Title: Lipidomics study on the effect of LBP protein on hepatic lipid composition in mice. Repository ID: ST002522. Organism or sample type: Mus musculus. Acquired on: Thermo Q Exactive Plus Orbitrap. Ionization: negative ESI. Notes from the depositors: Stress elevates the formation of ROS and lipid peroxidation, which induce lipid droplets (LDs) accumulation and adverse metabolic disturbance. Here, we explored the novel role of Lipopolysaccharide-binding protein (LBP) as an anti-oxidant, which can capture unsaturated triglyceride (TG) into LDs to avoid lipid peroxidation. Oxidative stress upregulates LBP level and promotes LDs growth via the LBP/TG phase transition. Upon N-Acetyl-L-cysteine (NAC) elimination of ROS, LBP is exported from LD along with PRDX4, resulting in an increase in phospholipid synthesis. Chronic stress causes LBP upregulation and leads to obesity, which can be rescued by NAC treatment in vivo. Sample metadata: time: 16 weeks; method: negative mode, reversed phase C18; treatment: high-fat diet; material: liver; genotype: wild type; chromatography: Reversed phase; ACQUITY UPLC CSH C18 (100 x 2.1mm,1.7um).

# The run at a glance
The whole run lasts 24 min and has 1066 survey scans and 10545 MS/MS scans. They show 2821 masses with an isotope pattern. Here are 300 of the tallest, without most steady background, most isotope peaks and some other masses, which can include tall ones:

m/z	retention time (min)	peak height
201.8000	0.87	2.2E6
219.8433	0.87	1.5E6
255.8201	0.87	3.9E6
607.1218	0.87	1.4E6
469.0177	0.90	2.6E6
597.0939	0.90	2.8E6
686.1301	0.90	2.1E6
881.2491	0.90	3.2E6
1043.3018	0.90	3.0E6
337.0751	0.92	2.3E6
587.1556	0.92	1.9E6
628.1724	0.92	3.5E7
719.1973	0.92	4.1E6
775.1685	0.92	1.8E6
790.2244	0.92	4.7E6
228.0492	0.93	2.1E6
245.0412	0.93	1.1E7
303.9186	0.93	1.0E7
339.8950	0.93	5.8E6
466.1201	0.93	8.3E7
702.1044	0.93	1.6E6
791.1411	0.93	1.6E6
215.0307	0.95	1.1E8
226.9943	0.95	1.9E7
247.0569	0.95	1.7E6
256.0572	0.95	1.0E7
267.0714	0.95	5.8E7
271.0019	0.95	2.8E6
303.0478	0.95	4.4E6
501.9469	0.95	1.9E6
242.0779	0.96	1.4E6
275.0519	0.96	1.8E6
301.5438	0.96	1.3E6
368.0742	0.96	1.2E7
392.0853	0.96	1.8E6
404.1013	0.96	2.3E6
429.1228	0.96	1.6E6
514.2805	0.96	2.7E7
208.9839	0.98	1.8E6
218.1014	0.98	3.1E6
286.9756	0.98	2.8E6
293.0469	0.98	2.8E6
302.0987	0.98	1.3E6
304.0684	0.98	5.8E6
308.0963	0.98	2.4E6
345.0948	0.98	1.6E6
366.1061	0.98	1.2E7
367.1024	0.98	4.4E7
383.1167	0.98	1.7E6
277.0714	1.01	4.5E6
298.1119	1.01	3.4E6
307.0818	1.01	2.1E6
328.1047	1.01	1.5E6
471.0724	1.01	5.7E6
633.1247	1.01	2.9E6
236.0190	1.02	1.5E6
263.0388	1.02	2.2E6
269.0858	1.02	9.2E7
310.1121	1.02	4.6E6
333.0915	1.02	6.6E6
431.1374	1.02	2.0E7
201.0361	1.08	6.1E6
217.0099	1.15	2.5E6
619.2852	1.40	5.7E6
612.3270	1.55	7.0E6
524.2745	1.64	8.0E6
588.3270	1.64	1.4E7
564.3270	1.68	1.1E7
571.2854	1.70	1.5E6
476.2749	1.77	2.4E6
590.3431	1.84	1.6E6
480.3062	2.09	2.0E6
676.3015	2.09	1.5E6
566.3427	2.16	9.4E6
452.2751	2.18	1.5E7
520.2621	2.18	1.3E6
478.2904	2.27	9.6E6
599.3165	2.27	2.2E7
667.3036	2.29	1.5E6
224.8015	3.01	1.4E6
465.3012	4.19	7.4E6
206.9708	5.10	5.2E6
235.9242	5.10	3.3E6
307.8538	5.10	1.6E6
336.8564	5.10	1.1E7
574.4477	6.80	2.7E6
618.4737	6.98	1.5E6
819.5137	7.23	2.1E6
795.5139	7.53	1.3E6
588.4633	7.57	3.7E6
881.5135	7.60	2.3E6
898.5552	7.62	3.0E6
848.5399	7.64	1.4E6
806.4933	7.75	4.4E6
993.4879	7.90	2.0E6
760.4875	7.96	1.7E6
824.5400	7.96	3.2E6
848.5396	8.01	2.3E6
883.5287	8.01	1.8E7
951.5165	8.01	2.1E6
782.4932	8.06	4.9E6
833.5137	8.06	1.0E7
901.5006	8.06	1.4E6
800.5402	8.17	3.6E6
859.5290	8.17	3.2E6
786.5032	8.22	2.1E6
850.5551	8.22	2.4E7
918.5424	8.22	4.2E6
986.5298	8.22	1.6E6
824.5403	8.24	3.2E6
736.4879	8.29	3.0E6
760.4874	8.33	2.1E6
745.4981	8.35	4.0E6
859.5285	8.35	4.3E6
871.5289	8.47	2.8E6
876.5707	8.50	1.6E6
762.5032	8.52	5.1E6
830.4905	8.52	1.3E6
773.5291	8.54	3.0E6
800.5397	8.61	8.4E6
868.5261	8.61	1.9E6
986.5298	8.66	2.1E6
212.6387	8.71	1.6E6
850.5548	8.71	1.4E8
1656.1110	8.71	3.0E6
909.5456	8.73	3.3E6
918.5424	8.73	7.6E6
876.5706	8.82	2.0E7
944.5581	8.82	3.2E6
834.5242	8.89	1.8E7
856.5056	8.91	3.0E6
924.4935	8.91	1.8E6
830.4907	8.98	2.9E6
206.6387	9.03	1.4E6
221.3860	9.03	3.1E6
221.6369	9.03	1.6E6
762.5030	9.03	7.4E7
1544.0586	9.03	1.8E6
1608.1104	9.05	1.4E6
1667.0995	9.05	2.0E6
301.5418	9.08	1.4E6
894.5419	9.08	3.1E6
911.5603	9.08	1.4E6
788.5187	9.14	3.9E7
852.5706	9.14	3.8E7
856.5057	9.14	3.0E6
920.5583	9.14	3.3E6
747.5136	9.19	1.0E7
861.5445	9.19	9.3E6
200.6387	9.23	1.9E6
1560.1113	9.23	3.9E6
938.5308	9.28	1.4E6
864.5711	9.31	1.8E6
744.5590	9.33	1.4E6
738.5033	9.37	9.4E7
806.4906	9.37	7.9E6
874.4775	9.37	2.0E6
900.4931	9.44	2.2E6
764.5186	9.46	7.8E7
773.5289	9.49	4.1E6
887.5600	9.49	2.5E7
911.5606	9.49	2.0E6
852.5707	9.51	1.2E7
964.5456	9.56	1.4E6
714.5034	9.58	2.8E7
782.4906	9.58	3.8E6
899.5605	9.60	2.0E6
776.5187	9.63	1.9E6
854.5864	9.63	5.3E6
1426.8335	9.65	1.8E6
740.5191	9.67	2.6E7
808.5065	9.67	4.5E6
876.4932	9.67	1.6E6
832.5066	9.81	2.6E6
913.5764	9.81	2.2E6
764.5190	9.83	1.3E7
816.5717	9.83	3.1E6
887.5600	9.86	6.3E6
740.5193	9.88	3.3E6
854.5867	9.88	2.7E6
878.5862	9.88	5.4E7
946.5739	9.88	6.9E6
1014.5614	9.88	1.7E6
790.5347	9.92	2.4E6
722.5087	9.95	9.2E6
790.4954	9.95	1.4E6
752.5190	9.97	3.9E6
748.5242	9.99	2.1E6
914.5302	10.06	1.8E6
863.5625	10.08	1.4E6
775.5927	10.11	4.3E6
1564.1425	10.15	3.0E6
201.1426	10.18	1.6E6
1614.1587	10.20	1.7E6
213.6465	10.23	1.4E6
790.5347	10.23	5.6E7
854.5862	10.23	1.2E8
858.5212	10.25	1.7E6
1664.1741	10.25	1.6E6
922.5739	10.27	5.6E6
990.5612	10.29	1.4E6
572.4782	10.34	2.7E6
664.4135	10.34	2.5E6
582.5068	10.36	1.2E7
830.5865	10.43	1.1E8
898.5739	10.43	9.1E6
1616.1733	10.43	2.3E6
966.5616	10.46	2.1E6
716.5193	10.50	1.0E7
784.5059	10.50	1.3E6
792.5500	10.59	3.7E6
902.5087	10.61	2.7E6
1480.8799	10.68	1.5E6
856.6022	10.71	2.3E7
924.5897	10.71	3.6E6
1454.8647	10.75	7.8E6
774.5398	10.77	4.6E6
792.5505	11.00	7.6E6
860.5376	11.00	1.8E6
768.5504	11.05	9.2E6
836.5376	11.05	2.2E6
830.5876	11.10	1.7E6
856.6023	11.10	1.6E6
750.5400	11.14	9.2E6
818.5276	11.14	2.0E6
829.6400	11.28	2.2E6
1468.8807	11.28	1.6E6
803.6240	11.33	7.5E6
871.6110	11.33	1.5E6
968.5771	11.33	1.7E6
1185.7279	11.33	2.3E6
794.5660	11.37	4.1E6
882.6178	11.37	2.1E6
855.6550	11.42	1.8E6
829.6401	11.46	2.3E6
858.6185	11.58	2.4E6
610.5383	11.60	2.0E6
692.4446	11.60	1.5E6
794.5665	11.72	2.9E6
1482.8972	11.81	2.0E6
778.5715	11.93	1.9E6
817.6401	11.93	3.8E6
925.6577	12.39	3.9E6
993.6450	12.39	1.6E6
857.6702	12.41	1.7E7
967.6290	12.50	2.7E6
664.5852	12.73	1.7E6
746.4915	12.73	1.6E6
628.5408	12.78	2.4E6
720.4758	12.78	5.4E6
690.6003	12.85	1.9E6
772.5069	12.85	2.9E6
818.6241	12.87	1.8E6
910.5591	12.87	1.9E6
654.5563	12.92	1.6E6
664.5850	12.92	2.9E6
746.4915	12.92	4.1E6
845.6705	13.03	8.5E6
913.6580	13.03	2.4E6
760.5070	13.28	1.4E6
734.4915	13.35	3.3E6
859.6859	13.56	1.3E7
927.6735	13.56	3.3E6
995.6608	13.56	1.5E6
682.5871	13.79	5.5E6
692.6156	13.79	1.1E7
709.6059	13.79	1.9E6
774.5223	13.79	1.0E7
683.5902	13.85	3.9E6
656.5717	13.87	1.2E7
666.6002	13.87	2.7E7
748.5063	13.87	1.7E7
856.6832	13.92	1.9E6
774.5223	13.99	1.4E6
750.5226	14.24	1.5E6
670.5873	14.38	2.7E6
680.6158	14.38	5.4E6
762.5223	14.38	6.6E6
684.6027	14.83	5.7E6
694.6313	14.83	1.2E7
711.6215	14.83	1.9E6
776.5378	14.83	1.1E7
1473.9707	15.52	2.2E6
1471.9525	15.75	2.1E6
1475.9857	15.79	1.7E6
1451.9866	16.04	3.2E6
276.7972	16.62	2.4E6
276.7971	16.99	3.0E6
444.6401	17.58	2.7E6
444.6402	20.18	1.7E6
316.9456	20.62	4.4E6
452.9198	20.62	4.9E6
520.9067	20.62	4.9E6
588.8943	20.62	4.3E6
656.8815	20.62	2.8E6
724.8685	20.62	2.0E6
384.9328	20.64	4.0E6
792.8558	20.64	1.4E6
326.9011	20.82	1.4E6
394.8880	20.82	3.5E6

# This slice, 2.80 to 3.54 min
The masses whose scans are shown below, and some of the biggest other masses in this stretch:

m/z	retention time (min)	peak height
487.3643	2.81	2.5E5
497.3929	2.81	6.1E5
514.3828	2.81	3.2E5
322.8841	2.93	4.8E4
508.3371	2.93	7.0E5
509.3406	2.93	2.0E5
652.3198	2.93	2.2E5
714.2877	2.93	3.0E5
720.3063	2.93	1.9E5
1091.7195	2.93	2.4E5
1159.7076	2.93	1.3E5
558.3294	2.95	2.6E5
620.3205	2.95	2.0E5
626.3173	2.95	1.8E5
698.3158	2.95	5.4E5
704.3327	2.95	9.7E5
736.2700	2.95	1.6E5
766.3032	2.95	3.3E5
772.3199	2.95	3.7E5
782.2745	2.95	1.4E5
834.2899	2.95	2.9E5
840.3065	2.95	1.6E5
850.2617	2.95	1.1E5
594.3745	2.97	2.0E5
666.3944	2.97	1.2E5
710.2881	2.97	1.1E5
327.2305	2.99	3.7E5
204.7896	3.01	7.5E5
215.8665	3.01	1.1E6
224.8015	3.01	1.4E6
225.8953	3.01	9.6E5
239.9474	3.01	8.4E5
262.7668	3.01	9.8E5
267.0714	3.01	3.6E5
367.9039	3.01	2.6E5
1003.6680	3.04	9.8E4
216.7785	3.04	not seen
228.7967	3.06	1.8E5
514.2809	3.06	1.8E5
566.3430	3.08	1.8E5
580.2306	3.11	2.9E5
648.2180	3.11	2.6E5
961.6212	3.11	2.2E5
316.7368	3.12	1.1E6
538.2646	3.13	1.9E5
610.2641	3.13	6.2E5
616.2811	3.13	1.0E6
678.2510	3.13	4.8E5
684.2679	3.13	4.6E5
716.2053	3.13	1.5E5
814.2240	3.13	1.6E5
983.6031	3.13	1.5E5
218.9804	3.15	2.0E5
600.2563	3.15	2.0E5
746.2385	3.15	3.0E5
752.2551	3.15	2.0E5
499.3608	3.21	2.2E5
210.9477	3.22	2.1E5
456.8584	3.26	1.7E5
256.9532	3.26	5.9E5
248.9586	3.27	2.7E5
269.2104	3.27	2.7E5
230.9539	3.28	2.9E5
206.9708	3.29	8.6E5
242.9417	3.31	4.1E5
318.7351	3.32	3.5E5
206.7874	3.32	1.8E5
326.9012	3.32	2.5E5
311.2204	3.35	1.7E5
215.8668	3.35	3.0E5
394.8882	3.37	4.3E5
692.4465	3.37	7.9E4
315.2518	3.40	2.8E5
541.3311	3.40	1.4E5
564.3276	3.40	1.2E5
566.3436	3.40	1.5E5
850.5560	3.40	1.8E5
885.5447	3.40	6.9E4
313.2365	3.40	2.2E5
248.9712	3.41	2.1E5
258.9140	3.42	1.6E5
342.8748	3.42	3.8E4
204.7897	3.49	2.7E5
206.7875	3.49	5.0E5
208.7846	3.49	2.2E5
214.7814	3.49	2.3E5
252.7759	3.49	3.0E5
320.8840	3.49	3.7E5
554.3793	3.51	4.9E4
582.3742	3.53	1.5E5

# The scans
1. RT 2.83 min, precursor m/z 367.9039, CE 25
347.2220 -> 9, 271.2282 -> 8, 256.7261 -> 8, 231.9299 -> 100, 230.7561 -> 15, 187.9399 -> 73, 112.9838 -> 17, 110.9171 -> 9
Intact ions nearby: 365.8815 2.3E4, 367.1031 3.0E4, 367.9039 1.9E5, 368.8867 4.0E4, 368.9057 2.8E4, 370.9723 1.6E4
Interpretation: Likely inorganic or metal-containing ion. Estimated probability 0.80.

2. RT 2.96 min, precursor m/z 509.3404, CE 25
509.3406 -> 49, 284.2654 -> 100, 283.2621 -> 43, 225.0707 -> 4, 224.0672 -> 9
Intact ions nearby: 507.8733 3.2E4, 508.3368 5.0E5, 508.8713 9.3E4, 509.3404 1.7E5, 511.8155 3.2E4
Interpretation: The ion is C25H51NO7P-. The selected precursor is its M+1 isotope peak.

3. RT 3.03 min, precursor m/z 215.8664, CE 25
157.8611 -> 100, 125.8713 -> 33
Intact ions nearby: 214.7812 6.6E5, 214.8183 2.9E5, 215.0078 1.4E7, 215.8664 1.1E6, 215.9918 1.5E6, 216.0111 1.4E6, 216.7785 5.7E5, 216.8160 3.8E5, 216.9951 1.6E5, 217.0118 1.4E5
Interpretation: Likely inorganic or metal-containing ion. Estimated probability 0.80. The spectrum may be mixed.

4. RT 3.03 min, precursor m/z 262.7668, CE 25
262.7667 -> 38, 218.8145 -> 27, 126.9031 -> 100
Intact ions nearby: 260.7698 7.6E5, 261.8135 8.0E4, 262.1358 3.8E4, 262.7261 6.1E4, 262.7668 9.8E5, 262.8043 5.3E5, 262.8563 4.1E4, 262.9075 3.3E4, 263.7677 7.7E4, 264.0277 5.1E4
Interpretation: Likely inorganic or metal-containing ion. Estimated probability 0.65.

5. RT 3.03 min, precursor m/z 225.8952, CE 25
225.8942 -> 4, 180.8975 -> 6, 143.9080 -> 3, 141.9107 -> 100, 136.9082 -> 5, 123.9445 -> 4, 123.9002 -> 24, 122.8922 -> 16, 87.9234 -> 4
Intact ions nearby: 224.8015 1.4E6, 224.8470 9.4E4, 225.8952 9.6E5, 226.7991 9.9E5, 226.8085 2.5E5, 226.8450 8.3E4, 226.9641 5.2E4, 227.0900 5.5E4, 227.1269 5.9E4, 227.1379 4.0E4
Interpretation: Likely inorganic or metal-containing ion. Estimated probability 0.80.

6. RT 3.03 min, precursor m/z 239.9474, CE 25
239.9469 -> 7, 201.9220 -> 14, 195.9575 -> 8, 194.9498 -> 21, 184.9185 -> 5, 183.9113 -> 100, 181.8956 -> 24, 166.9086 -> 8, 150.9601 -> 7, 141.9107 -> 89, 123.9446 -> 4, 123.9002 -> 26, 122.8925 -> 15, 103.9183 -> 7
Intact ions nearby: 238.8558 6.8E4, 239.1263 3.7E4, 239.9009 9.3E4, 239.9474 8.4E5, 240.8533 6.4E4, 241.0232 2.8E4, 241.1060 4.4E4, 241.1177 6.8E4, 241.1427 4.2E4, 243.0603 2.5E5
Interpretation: Likely inorganic or metal-containing ion. Estimated probability 0.80.

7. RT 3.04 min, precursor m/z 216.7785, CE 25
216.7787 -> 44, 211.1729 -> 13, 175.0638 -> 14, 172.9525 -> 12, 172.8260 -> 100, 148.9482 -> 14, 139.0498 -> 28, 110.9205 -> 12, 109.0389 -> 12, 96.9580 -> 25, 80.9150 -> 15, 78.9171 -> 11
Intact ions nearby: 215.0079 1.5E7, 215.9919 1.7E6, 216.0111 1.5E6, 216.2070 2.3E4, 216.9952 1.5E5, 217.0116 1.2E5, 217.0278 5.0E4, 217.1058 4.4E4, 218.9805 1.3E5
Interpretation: Likely inorganic or metal-containing ion. Estimated probability 0.65.

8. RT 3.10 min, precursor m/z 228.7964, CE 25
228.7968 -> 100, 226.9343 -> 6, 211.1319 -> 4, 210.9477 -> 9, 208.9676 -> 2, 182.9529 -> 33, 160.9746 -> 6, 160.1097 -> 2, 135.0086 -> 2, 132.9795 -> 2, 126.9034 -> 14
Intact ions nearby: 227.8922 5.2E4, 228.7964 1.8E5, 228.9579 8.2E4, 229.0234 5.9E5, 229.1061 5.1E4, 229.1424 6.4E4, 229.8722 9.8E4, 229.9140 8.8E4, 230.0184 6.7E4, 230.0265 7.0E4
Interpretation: Likely inorganic or metal-containing ion. Estimated probability 0.80. The spectrum may be mixed.

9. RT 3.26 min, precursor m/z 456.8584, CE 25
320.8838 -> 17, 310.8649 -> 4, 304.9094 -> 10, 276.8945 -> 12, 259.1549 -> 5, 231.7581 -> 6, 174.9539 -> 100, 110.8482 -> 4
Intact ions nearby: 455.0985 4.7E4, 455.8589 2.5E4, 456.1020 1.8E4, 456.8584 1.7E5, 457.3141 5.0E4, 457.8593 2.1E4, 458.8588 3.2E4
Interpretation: Likely inorganic or metal-containing ion. Estimated probability 0.80.

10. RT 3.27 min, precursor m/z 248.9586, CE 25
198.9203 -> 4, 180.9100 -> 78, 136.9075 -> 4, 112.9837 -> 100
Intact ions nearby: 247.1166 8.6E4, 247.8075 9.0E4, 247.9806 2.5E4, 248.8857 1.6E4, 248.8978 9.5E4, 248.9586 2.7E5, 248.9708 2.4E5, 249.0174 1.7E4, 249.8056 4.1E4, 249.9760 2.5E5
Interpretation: The ion is C10H2O6P-. May be an in-source fragment. Some main peaks are unassigned, so the spectrum may be mixed. The spectrum may be mixed.

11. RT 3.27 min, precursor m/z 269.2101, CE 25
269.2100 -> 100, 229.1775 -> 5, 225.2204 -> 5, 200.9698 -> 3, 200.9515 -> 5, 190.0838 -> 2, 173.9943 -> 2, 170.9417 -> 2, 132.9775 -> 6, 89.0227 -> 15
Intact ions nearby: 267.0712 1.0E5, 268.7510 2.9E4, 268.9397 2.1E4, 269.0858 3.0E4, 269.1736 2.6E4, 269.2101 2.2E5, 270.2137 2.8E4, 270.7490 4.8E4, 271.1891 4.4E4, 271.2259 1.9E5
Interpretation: Best ion formula, uncertain: C16H29O3-. May be an in-source fragment.

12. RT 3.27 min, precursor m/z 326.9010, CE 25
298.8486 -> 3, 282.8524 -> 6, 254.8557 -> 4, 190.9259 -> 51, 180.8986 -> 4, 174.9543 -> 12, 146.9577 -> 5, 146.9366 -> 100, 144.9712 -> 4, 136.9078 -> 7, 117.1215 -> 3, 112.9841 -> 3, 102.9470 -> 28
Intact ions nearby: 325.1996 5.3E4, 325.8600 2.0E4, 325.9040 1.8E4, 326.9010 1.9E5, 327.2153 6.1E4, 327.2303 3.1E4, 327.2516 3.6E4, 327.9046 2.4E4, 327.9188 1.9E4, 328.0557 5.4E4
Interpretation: Likely inorganic or metal-containing ion. Estimated probability 0.80.

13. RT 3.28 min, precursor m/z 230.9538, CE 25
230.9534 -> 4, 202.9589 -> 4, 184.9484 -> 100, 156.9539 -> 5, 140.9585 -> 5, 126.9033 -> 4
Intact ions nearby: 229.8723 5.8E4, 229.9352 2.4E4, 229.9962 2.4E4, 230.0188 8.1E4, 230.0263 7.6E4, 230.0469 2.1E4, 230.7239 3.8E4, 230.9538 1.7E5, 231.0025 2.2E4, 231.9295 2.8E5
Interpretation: Likely inorganic or metal-containing ion. Estimated probability 0.80.

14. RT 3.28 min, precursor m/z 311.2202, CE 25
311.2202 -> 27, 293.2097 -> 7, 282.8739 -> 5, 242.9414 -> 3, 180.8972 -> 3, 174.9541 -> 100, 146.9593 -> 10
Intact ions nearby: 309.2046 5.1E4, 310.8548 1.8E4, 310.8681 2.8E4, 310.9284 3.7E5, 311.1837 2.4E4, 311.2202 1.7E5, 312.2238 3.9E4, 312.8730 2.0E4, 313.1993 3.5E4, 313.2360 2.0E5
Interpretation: Best ion formula, uncertain: C18H31O4-. Some main peaks are unassigned, so the spectrum may be mixed. The spectrum may be mixed.

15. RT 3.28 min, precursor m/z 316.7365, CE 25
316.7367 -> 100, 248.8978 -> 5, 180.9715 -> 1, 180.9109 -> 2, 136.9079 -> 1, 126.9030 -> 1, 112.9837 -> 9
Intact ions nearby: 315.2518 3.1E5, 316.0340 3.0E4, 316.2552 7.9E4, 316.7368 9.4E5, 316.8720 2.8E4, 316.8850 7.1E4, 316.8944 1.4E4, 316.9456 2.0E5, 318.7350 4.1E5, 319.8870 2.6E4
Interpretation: Likely inorganic or metal-containing ion. Estimated probability 0.80.

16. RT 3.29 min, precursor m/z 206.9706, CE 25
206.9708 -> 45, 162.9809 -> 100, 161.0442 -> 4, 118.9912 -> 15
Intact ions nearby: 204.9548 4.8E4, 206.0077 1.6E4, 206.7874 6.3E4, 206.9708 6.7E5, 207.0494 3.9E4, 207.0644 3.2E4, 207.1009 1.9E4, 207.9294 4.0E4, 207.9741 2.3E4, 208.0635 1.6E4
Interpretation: Likely inorganic or metal-containing ion. A better scan would help confirm this. Estimated probability 0.78.

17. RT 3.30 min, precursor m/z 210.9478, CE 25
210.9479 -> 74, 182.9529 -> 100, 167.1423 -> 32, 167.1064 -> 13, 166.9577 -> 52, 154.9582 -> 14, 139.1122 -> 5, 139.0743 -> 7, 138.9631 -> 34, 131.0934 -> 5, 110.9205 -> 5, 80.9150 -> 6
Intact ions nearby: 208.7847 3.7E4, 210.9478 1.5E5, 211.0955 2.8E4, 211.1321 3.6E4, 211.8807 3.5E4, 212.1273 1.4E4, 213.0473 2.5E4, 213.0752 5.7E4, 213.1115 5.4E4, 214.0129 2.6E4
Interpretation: Likely inorganic or metal-containing ion. Estimated probability 0.80.

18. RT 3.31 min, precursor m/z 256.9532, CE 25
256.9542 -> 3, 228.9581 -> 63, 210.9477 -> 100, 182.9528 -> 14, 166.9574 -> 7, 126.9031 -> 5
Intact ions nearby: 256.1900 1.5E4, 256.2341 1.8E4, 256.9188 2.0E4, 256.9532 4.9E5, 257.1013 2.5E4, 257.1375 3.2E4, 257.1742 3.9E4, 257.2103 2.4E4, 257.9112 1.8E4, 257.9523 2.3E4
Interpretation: Likely inorganic or metal-containing ion. Estimated probability 0.80.

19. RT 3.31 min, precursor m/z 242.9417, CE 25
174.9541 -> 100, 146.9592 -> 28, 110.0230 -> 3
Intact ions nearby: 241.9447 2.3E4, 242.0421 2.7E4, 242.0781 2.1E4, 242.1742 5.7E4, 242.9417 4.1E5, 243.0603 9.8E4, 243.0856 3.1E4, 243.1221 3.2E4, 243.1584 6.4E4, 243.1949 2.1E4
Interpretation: Likely inorganic or metal-containing ion. A better scan would help confirm this. Estimated probability 0.78.

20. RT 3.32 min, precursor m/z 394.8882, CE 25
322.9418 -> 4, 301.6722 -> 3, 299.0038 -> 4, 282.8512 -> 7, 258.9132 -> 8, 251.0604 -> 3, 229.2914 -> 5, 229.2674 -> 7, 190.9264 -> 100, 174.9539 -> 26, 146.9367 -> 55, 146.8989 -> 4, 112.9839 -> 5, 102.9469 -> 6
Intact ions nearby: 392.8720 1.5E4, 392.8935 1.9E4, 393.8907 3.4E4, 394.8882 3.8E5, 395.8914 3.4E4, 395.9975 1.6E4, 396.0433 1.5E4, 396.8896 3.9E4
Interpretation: Likely inorganic or metal-containing ion. Estimated probability 0.80.

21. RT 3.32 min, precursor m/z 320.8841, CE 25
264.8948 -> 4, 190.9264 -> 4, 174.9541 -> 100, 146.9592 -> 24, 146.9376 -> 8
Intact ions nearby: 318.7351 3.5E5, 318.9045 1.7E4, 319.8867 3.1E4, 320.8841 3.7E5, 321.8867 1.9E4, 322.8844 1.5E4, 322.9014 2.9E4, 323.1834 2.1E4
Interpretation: Likely inorganic or metal-containing ion. Estimated probability 0.80.

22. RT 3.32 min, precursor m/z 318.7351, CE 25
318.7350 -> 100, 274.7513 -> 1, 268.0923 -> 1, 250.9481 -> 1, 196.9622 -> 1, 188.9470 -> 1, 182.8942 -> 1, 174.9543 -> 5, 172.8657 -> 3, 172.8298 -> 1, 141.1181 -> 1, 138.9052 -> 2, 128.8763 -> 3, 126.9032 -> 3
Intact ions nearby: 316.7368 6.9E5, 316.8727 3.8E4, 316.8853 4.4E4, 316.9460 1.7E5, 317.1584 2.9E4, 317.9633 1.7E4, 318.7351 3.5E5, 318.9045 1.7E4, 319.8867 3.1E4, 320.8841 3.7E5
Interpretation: Likely inorganic or metal-containing ion. A better scan would help confirm this. Estimated probability 0.78.

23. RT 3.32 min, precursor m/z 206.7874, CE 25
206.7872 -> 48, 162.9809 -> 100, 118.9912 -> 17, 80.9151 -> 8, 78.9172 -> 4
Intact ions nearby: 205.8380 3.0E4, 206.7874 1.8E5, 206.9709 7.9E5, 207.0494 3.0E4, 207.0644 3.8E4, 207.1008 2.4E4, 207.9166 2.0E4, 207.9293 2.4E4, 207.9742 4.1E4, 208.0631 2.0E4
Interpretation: Likely inorganic or metal-containing ion. Estimated probability 0.80. The spectrum may be mixed.

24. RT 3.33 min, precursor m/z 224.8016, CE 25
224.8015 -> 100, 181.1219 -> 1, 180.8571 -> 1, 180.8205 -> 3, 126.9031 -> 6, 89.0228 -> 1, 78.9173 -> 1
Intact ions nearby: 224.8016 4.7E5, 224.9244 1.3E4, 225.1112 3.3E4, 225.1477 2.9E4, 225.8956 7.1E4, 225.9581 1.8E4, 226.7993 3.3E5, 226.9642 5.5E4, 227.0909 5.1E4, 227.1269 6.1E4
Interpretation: Likely inorganic or metal-containing ion. Estimated probability 0.80.

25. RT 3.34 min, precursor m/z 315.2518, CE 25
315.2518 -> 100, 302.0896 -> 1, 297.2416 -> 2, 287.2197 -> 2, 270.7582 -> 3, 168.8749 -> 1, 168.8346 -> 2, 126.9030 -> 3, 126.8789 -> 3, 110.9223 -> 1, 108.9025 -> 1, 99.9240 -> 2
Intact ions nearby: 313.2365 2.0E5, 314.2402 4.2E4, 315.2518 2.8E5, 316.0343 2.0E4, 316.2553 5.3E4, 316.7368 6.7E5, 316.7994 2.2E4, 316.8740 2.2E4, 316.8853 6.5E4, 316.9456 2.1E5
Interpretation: Best ion formula, uncertain: C18H35O4-. A better scan would help confirm this.

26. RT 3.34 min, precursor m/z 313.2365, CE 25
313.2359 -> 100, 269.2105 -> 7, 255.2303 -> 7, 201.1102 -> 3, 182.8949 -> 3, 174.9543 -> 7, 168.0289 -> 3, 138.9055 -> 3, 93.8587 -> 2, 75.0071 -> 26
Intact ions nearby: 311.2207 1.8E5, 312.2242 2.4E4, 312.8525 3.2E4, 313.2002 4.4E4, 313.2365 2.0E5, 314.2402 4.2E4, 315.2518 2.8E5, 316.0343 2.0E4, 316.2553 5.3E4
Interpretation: Likely formula C18H34O4 ([M-H]-, ion C18H33O4-).

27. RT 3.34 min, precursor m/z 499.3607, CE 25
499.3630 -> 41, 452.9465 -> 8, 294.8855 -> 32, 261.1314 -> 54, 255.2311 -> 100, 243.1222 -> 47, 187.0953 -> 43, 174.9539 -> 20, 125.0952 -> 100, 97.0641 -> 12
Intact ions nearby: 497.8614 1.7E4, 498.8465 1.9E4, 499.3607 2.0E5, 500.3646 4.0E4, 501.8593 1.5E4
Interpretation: The ion is C28H51O7-. Estimated probability 1.00. Class: Glycerolipids.
Fragment ions:
187.0953 = C9H15O4-
243.1222 = C12H19O5-
255.2311 = C16H31O2-
261.1314 = C12H21O6-
499.3630 = precursor

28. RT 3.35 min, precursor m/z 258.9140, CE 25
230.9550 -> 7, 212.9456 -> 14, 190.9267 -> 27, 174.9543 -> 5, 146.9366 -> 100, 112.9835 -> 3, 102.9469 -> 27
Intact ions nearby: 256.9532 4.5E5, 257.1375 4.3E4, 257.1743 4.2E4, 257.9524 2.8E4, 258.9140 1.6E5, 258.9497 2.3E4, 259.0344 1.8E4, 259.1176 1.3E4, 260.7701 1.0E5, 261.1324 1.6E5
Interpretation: Likely inorganic or metal-containing ion. Estimated probability 0.80.

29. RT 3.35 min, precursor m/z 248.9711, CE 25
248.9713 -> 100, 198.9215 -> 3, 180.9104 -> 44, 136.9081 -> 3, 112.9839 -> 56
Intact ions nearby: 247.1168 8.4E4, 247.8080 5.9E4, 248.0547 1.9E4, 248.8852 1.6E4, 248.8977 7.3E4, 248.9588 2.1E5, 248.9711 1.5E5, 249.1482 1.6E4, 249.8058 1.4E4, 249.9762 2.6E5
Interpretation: Likely inorganic or metal-containing ion. A better scan would help confirm this. Estimated probability 0.78. The spectrum may be mixed.

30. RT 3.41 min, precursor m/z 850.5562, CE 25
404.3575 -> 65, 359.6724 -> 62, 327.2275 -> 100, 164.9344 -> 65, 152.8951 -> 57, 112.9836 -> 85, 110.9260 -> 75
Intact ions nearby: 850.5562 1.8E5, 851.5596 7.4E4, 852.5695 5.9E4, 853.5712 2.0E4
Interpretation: Likely formula C45H78NO8P ([M+CH3COO]-, ion C47H81NO10P-). Some main peaks are unassigned, so the spectrum may be mixed.

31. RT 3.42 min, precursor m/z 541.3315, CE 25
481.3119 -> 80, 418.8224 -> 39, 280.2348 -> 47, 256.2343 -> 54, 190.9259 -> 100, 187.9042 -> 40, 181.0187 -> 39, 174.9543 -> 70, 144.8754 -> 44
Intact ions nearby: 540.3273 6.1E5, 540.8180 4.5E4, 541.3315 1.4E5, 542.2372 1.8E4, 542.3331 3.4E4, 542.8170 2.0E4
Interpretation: The ion is C25H51NO9P-. The selected precursor is its M+1 isotope peak.

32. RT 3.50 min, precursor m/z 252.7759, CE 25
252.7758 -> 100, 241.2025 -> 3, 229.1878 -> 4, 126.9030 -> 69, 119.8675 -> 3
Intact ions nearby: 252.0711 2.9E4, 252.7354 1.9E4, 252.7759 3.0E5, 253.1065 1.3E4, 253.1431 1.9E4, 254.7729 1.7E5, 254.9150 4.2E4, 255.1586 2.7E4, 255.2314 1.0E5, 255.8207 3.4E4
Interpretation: Likely inorganic or metal-containing ion. Estimated probability 0.65.

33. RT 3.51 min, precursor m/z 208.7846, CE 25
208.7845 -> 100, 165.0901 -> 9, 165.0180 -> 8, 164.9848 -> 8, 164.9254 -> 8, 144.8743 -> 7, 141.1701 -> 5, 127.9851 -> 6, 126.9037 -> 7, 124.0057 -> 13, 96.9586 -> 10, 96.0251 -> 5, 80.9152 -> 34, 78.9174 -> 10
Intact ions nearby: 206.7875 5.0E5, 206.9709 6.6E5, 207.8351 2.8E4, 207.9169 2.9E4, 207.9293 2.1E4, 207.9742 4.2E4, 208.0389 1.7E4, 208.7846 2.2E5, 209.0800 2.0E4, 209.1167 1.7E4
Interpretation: Likely inorganic or metal-containing ion. Estimated probability 0.65.

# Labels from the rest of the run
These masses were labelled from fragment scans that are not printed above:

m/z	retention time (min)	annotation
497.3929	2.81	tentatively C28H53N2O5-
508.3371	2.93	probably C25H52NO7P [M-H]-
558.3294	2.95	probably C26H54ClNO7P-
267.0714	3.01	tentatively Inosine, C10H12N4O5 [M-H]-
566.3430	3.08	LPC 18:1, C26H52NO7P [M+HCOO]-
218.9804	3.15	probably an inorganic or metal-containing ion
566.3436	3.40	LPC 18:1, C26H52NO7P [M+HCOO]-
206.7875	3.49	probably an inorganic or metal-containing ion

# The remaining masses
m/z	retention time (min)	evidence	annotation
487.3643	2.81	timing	probably [M+Cl]- of the molecule that gives 497.3929 (tentatively C27H52N2O3)
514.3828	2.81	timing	probably [M+NO3]- of the molecule that gives 497.3929 (tentatively C27H52N2O3)
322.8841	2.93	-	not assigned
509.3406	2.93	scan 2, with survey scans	probably an isotope peak of 508.3371
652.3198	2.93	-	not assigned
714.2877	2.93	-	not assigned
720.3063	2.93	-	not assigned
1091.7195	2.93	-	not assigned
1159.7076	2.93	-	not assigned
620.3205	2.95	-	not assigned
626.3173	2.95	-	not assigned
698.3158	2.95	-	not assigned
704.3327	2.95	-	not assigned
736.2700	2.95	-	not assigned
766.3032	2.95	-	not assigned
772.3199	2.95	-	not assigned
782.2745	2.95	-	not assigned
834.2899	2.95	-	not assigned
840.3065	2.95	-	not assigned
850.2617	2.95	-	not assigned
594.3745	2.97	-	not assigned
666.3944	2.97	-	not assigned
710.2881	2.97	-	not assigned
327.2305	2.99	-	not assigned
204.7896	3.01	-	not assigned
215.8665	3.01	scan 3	probably an inorganic or metal-containing ion
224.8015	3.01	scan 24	probably an inorganic or metal-containing ion
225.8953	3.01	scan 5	probably an inorganic or metal-containing ion
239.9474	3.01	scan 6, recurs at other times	probably an inorganic or metal-containing ion (perhaps background, or a peak's tail)
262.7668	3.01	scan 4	probably an inorganic or metal-containing ion
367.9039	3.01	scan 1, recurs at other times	probably an inorganic or metal-containing ion (perhaps background, or a peak's tail)
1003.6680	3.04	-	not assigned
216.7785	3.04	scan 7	probably an inorganic or metal-containing ion (not in the survey scan, so doubtful)
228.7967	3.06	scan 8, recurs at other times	probably an inorganic or metal-containing ion (perhaps background, or a peak's tail)
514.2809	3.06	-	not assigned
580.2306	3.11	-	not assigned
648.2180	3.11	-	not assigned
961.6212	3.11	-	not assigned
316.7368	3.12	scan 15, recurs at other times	probably an inorganic or metal-containing ion (perhaps background, or a peak's tail)
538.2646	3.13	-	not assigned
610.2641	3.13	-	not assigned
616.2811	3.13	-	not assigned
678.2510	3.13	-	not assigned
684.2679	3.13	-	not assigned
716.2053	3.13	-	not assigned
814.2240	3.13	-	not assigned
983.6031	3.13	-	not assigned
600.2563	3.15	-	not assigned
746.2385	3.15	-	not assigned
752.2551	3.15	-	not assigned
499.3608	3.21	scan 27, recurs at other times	C28H51O7- (perhaps background, or a peak's tail)
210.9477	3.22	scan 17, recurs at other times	probably an inorganic or metal-containing ion (perhaps background, or a peak's tail)
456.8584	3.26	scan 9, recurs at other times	probably an inorganic or metal-containing ion (perhaps background, or a peak's tail)
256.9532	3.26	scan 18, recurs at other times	probably an inorganic or metal-containing ion (perhaps background, or a peak's tail)
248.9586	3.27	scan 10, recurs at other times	probably C10H2O6P- (the spectrum may be mixed) (perhaps background, or a peak's tail)
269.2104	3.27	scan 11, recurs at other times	tentatively C16H29O3- (perhaps background, or a peak's tail)
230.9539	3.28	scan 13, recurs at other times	probably an inorganic or metal-containing ion (perhaps background, or a peak's tail)
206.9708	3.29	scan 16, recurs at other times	probably an inorganic or metal-containing ion (perhaps background, or a peak's tail)
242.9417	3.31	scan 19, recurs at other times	probably an inorganic or metal-containing ion (perhaps background, or a peak's tail)
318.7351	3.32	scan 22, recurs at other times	probably an inorganic or metal-containing ion (perhaps background, or a peak's tail)
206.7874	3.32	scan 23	probably an inorganic or metal-containing ion
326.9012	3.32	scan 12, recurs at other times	probably an inorganic or metal-containing ion (perhaps background, or a peak's tail)
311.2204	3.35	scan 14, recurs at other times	tentatively C18H31O4- (the spectrum may be mixed) (perhaps background, or a peak's tail)
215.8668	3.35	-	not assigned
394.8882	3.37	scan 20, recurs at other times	probably an inorganic or metal-containing ion (perhaps background, or a peak's tail)
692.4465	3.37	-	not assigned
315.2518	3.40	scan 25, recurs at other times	tentatively C18H35O4- (perhaps background, or a peak's tail)
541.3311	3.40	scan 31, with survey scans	probably an isotope peak of 540.3275
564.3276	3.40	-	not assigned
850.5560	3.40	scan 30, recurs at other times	probably C45H78NO8P [M+CH3COO]- (the spectrum may be mixed) (perhaps background, or a peak's tail)
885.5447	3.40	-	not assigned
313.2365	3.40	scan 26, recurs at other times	probably C18H34O4 [M-H]- (perhaps background, or a peak's tail)
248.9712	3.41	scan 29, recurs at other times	probably an inorganic or metal-containing ion (perhaps background, or a peak's tail)
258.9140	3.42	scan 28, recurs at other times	probably an inorganic or metal-containing ion (perhaps background, or a peak's tail)
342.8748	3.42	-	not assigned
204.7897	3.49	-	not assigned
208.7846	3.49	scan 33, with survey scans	probably an isotope peak of 206.7875
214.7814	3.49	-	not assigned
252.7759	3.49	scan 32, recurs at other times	probably an inorganic or metal-containing ion (perhaps background, or a peak's tail)
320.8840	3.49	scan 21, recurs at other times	probably an inorganic or metal-containing ion (perhaps background, or a peak's tail)
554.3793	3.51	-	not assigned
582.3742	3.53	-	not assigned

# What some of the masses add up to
- At 2.81 min, 3 masses probably come from one molecule, C27H52N2O3: 497.3929 [M+HCOO]-, 487.3643 [M+Cl]- and 514.3828 [M+NO3]-.